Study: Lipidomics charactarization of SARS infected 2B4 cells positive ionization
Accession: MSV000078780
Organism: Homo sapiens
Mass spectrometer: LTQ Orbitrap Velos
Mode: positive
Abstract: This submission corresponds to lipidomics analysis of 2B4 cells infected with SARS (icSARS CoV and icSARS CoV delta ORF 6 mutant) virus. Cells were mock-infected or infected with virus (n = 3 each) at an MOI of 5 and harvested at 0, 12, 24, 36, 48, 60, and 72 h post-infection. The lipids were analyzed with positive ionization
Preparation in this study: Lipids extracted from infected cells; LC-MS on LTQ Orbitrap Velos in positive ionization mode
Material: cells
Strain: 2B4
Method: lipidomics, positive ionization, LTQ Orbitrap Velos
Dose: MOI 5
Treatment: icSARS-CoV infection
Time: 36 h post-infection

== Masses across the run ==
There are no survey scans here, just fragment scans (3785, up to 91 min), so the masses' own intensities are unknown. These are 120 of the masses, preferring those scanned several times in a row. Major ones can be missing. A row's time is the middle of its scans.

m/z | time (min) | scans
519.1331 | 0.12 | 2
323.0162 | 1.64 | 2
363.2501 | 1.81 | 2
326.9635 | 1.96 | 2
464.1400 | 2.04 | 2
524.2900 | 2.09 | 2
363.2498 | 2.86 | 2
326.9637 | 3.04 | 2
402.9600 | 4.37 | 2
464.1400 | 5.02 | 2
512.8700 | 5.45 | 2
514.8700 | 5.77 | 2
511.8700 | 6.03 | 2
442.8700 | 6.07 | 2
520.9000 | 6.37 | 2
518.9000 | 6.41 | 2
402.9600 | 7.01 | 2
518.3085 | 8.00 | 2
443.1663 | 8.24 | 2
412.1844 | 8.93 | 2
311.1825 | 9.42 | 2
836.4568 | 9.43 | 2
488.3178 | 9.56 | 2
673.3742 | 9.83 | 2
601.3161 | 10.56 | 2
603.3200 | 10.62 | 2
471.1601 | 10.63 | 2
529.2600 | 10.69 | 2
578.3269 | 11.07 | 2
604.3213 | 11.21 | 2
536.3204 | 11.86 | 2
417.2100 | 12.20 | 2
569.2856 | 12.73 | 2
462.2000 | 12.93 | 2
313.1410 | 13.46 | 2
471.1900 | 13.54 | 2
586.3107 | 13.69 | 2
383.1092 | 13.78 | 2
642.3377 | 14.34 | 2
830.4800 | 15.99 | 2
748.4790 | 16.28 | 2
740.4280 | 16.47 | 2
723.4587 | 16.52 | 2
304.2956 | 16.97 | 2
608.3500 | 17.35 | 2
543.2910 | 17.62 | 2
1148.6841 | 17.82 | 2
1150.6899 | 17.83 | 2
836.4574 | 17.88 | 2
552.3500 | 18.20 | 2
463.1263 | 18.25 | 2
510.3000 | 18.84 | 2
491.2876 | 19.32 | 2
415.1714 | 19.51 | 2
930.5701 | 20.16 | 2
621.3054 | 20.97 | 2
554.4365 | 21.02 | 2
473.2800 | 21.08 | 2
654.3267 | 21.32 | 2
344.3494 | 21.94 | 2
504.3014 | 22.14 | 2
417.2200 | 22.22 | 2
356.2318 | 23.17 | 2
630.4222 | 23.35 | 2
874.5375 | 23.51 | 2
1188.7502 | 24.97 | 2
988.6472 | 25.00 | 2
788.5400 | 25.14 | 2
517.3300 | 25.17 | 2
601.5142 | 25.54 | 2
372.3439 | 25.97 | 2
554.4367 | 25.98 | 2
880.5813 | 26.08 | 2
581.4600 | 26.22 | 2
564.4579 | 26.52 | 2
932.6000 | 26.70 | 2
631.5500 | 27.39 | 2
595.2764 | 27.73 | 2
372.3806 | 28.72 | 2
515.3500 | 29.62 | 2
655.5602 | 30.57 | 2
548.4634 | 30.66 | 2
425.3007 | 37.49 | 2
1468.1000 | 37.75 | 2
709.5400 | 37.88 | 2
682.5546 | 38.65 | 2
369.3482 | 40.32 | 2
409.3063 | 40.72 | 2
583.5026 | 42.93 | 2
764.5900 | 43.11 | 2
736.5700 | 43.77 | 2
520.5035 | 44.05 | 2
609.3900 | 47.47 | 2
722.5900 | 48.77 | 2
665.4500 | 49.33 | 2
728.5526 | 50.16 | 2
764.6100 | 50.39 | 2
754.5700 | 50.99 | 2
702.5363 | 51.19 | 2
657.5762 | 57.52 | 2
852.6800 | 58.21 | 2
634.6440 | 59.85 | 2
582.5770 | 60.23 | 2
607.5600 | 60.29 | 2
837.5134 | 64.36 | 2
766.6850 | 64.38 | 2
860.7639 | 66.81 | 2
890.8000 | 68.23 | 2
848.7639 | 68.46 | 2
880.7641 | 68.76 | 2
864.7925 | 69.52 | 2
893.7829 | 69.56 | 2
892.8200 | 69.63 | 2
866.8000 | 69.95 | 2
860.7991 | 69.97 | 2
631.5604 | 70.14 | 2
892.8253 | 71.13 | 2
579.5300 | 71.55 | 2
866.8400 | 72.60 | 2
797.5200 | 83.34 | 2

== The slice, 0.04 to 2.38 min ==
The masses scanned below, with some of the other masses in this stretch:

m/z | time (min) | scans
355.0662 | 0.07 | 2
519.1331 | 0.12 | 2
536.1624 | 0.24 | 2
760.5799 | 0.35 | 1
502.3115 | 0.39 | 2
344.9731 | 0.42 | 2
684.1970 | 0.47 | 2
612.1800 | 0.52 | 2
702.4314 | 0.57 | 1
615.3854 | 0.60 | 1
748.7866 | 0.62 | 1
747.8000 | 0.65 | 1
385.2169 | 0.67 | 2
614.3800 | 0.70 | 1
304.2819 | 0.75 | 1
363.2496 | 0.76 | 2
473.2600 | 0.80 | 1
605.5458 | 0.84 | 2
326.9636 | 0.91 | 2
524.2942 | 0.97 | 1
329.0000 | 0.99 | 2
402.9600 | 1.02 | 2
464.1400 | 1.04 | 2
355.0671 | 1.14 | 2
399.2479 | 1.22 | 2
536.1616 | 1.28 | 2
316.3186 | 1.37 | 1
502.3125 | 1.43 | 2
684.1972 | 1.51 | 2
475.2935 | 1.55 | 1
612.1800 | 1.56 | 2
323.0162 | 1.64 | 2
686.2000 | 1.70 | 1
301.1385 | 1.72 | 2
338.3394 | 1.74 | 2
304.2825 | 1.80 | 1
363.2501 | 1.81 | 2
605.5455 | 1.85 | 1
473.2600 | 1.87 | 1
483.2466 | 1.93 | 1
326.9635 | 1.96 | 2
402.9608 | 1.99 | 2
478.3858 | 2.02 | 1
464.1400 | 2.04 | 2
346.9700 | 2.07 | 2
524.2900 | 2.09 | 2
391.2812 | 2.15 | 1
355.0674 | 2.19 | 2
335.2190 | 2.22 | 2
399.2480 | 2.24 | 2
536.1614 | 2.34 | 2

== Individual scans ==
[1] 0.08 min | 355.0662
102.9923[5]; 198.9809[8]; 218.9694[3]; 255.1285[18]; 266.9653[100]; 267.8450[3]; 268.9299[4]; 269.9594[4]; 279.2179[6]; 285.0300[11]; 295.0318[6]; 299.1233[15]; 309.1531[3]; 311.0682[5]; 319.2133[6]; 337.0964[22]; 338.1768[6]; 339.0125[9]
Reads as siloxane background ion. A better scan would help confirm this. Estimated probability 0.93.

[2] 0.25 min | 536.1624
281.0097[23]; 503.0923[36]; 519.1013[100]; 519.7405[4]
Reads as siloxane background ion. A better scan would help confirm this. Estimated probability 0.93.

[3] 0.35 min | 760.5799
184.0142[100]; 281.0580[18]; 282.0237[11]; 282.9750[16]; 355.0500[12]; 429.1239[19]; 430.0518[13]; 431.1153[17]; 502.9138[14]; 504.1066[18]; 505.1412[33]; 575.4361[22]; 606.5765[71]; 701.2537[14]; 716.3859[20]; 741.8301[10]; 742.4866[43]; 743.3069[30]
Ion formula probably C42H83NO8P+.

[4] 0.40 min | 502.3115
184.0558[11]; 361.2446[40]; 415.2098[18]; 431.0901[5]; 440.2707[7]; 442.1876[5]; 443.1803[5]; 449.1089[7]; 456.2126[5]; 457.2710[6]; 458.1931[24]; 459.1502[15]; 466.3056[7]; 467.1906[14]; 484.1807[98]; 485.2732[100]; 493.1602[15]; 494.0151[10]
Ion formula probably C29H44NO6+. A better scan would help confirm this.

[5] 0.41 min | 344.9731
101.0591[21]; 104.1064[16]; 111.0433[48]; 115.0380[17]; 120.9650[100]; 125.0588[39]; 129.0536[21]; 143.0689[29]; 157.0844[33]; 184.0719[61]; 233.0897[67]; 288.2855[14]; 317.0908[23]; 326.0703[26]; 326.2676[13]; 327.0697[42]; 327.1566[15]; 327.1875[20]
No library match. Formula: undetermined. By mass alone: 143.0689 C7H11O3+, 129.0536 C6H9O3+, 125.0588 C7H9O2+, 115.0380 C5H7O3+, 111.0433 C6H7O2+, 104.1064 C5H14NO+, 101.0591 C5H9O2+.

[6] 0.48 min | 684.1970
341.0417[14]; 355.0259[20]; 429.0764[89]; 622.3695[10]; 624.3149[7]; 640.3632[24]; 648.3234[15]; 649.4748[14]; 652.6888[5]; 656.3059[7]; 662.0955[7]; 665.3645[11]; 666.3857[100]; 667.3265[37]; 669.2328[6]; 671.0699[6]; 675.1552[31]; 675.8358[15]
Reads as siloxane background ion. A better scan would help confirm this. Estimated probability 0.93.

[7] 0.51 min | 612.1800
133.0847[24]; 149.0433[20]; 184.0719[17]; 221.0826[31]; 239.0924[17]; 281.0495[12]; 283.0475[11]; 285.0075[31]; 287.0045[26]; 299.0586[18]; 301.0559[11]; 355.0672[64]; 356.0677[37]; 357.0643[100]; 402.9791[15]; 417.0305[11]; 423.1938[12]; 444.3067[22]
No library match. Formula: undetermined. By mass alone: 149.0433 C5H9O5+, 133.0847 C6H13O3+.

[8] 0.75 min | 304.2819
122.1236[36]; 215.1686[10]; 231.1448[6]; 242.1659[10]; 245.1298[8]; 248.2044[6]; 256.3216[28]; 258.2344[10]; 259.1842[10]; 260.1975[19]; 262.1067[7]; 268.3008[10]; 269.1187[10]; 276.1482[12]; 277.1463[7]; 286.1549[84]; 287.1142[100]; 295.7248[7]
Ion formula probably C17H38NO3+. Some main peaks are unassigned, so the spectrum may be mixed.

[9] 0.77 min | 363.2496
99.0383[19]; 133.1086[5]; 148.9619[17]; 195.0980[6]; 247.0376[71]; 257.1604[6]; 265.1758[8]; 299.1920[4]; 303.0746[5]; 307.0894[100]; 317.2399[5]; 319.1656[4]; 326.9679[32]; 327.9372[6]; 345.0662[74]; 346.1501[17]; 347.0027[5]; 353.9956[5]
Ion formula probably C22H35O4+. A better scan would help confirm this. Some main peaks are unassigned, so the spectrum may be mixed.

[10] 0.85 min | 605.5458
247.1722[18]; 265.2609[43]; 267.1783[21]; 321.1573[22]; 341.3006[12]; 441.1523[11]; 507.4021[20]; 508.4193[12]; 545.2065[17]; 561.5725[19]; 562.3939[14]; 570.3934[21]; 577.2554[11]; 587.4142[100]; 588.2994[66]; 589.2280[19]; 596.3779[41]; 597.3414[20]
Ion formula C39H73O4+; adduct and structure open. A better scan would help confirm this. Some main peaks are unassigned, so the spectrum may be mixed.

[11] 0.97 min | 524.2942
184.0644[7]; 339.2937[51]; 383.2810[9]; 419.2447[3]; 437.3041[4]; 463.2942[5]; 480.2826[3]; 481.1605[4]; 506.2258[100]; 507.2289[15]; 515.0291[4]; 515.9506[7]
Ion formula probably C24H47NO9P+. Some main peaks are unassigned, so the spectrum may be mixed.

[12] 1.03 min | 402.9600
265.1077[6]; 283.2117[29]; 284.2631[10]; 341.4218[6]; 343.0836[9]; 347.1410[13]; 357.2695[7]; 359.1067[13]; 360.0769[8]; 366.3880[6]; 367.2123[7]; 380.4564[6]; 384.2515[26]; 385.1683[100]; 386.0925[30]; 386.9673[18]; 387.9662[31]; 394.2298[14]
Reads as inorganic or metal-containing ion. A better scan would help confirm this. Estimated probability 0.78.

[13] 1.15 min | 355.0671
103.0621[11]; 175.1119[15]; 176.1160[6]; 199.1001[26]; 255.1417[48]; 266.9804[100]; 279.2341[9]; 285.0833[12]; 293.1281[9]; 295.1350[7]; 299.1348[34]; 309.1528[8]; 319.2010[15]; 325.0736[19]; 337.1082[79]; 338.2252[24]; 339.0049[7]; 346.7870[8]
Reads as siloxane background ion. A better scan would help confirm this. Estimated probability 0.93.

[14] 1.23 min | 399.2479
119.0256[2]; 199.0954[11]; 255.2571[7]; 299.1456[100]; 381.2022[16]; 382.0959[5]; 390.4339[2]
Ion formula C18H40O7P+; adduct and structure open. A better scan would help confirm this. Some main peaks are unassigned, so the spectrum may be mixed.

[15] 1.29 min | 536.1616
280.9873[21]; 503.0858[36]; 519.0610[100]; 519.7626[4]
Reads as siloxane background ion. A better scan would help confirm this. Estimated probability 0.93.

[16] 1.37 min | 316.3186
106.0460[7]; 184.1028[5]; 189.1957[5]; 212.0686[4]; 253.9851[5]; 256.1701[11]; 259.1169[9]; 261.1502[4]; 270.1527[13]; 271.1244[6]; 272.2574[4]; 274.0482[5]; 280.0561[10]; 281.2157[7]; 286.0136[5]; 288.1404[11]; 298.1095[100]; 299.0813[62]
Ion formula probably C19H42NO2+. A better scan would help confirm this. Some main peaks are unassigned, so the spectrum may be mixed.

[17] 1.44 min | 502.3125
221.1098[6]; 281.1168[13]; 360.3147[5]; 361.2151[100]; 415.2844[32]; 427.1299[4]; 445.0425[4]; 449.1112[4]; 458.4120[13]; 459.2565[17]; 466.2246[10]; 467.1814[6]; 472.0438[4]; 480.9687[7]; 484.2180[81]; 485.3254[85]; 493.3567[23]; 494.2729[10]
Ion formula probably C29H44NO6+. A better scan would help confirm this. Some main peaks are unassigned, so the spectrum may be mixed.

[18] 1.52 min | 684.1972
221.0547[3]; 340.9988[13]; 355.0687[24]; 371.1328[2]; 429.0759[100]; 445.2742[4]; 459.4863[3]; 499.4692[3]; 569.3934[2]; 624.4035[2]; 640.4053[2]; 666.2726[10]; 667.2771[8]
Reads as siloxane background ion. A better scan would help confirm this. Estimated probability 0.93.

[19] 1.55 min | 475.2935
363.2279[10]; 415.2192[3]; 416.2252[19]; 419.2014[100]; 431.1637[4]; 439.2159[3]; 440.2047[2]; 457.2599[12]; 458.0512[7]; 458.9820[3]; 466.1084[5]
Ion formula probably C28H44O4P+. A better scan would help confirm this. Some main peaks are unassigned, so the spectrum may be mixed.

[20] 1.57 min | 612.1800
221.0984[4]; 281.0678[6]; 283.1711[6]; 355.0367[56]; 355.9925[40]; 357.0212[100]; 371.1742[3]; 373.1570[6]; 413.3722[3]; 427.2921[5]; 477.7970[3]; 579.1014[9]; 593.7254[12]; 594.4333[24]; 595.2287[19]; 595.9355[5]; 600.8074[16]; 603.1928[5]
Reads as siloxane background ion. A better scan would help confirm this. Estimated probability 0.93.

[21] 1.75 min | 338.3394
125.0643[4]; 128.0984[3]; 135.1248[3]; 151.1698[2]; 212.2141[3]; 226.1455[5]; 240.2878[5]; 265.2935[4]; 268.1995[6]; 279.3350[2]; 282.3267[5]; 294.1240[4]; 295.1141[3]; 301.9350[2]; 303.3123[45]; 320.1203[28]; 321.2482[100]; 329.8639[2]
Ion formula C22H44NO+; adduct and structure open. A better scan would help confirm this. Some main peaks are unassigned, so the spectrum may be mixed.

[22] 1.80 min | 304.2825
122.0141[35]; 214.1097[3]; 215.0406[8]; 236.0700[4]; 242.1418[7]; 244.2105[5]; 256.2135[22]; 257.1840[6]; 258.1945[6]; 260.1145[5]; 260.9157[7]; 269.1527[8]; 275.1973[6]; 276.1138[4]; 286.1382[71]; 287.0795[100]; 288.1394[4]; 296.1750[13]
Ion formula C17H38NO3+; adduct and structure open. A better scan would help confirm this. Some main peaks are unassigned, so the spectrum may be mixed.

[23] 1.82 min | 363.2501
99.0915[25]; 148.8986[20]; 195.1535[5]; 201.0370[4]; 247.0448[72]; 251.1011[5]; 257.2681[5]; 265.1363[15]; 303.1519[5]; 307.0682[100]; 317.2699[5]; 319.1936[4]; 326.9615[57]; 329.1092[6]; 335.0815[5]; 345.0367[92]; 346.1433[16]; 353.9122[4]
Ion formula probably C22H35O4+. A better scan would help confirm this. Some main peaks are unassigned, so the spectrum may be mixed.

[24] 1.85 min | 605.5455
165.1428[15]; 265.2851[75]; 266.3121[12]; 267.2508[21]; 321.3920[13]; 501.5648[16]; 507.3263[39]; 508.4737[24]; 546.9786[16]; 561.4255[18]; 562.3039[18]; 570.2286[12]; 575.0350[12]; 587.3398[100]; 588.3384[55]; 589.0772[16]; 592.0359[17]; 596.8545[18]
Ion formula C39H73O4+; adduct and structure open. A better scan would help confirm this.

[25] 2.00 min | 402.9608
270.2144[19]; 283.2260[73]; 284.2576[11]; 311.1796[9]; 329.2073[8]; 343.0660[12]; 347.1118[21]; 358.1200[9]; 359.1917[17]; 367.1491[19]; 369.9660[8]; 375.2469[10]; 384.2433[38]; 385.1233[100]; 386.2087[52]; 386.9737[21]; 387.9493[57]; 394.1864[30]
Reads as inorganic or metal-containing ion. A better scan would help confirm this. Estimated probability 0.60.

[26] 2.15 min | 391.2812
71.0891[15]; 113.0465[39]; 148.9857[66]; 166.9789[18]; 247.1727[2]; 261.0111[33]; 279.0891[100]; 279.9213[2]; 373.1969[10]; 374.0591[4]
Ion formula probably C24H39O4+. A better scan would help confirm this. Some main peaks are unassigned, so the spectrum may be mixed.

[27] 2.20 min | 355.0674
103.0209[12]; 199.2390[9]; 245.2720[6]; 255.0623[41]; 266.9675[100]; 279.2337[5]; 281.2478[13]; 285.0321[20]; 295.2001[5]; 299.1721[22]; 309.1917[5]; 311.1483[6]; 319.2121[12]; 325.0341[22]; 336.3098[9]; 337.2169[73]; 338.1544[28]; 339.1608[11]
Reads as siloxane background ion. A better scan would help confirm this. Estimated probability 0.93.

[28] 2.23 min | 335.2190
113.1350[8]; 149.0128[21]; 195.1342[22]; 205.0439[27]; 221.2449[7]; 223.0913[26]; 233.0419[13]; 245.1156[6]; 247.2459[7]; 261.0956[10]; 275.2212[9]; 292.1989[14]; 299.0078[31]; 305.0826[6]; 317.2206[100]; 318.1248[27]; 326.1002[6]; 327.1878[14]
Ion formula probably C20H31O4+. A better scan would help confirm this. Some main peaks are unassigned, so the spectrum may be mixed.

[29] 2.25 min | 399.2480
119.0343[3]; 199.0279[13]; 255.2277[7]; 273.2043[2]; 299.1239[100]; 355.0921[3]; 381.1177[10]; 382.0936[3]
Likely Tri(butoxyethyl)phosphate, CCCCOCCOP(=O)(OCCOCCCC)OCCOCCCC (C18H39O7P, [M+H]+). A better scan would help confirm this. Estimated probability 0.71.
Assigned peaks: 299.1239 C11H24O7P+ (C7H16 lost)
Possible structures for C18H39O7P [M+H]+ (probability): 0.71 Tri(butoxyethyl)phosphate, CCCCOCCOP(=O)(OCCOCCCC)OCCOCCCC; 0.04 tris[1-(2-methylpropoxy)ethyl] phosphate, CC(C)COC(C)OP(=O)(OC(C)OCC(C)C)OC(C)OCC(C)C; 0.03 tris[2-(2-methylpropoxy)ethyl] phosphate, CC(C)COCCOP(=O)(OCCOCC(C)C)OCCOCC(C)C; 0.22 something else

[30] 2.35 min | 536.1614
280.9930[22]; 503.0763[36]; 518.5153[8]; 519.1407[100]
Reads as siloxane background ion. A better scan would help confirm this. Estimated probability 0.93.

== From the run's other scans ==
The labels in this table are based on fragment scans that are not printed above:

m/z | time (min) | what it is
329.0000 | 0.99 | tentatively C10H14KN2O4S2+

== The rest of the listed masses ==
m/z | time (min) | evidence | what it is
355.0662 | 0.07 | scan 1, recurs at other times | probably a siloxane background ion (perhaps background, or a peak's tail)
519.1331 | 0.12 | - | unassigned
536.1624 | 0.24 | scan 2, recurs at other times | probably a siloxane background ion (perhaps background, or a peak's tail)
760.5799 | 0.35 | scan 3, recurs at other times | tentatively C42H83NO8P+ (perhaps background, or a peak's tail)
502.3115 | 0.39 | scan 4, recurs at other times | tentatively C29H44NO6+ (perhaps background, or a peak's tail)
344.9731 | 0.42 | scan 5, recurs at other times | unassigned (perhaps background, or a peak's tail)
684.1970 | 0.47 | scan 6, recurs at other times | probably a siloxane background ion (perhaps background, or a peak's tail)
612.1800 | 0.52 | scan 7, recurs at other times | unassigned (perhaps background, or a peak's tail)
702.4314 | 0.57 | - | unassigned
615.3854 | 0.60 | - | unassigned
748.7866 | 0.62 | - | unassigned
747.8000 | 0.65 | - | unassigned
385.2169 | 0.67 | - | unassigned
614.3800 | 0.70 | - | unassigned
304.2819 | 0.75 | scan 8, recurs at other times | tentatively C17H38NO3+ (the spectrum may be mixed) (perhaps background, or a peak's tail)
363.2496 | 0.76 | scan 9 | tentatively C22H35O4+ (the spectrum may be mixed)
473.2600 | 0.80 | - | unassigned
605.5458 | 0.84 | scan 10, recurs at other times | probably C39H73O4+ (the spectrum may be mixed) (perhaps background, or a peak's tail)
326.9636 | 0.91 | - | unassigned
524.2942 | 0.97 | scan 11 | tentatively C24H47NO9P+ (the spectrum may be mixed)
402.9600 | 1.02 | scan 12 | probably an inorganic or metal-containing ion
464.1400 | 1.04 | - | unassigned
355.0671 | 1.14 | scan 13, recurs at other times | probably a siloxane background ion (perhaps background, or a peak's tail)
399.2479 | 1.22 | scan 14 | probably C18H40O7P+ (the spectrum may be mixed)
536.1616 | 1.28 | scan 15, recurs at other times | probably a siloxane background ion (perhaps background, or a peak's tail)
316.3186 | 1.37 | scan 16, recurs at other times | tentatively C19H42NO2+ (the spectrum may be mixed) (perhaps background, or a peak's tail)
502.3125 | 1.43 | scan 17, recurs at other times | tentatively C29H44NO6+ (the spectrum may be mixed) (perhaps background, or a peak's tail)
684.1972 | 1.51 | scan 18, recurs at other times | probably a siloxane background ion (perhaps background, or a peak's tail)
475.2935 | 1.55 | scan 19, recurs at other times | tentatively C28H44O4P+ (the spectrum may be mixed) (perhaps background, or a peak's tail)
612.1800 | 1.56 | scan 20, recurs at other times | probably a siloxane background ion (perhaps background, or a peak's tail)
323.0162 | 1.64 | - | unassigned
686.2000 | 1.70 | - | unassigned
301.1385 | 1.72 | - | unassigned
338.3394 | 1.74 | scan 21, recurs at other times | probably C22H44NO+ (the spectrum may be mixed) (perhaps background, or a peak's tail)
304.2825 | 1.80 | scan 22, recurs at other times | probably C17H38NO3+ (the spectrum may be mixed) (perhaps background, or a peak's tail)
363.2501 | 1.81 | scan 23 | tentatively C22H35O4+ (the spectrum may be mixed)
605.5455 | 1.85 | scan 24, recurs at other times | probably C39H73O4+ (perhaps background, or a peak's tail)
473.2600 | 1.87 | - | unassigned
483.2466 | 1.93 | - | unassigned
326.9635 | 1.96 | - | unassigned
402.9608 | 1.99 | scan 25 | probably an inorganic or metal-containing ion
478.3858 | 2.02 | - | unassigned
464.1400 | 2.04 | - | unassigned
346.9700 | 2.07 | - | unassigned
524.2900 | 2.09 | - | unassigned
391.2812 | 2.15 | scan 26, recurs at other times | tentatively C24H39O4+ (the spectrum may be mixed) (perhaps background, or a peak's tail)
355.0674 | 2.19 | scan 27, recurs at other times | probably a siloxane background ion (perhaps background, or a peak's tail)
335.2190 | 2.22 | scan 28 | tentatively C20H31O4+ (the spectrum may be mixed)
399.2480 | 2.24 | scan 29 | likely Tri(butoxyethyl)phosphate, C18H39O7P [M+H]+, usually a lab contaminant
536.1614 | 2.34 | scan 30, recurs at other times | probably a siloxane background ion (perhaps background, or a peak's tail)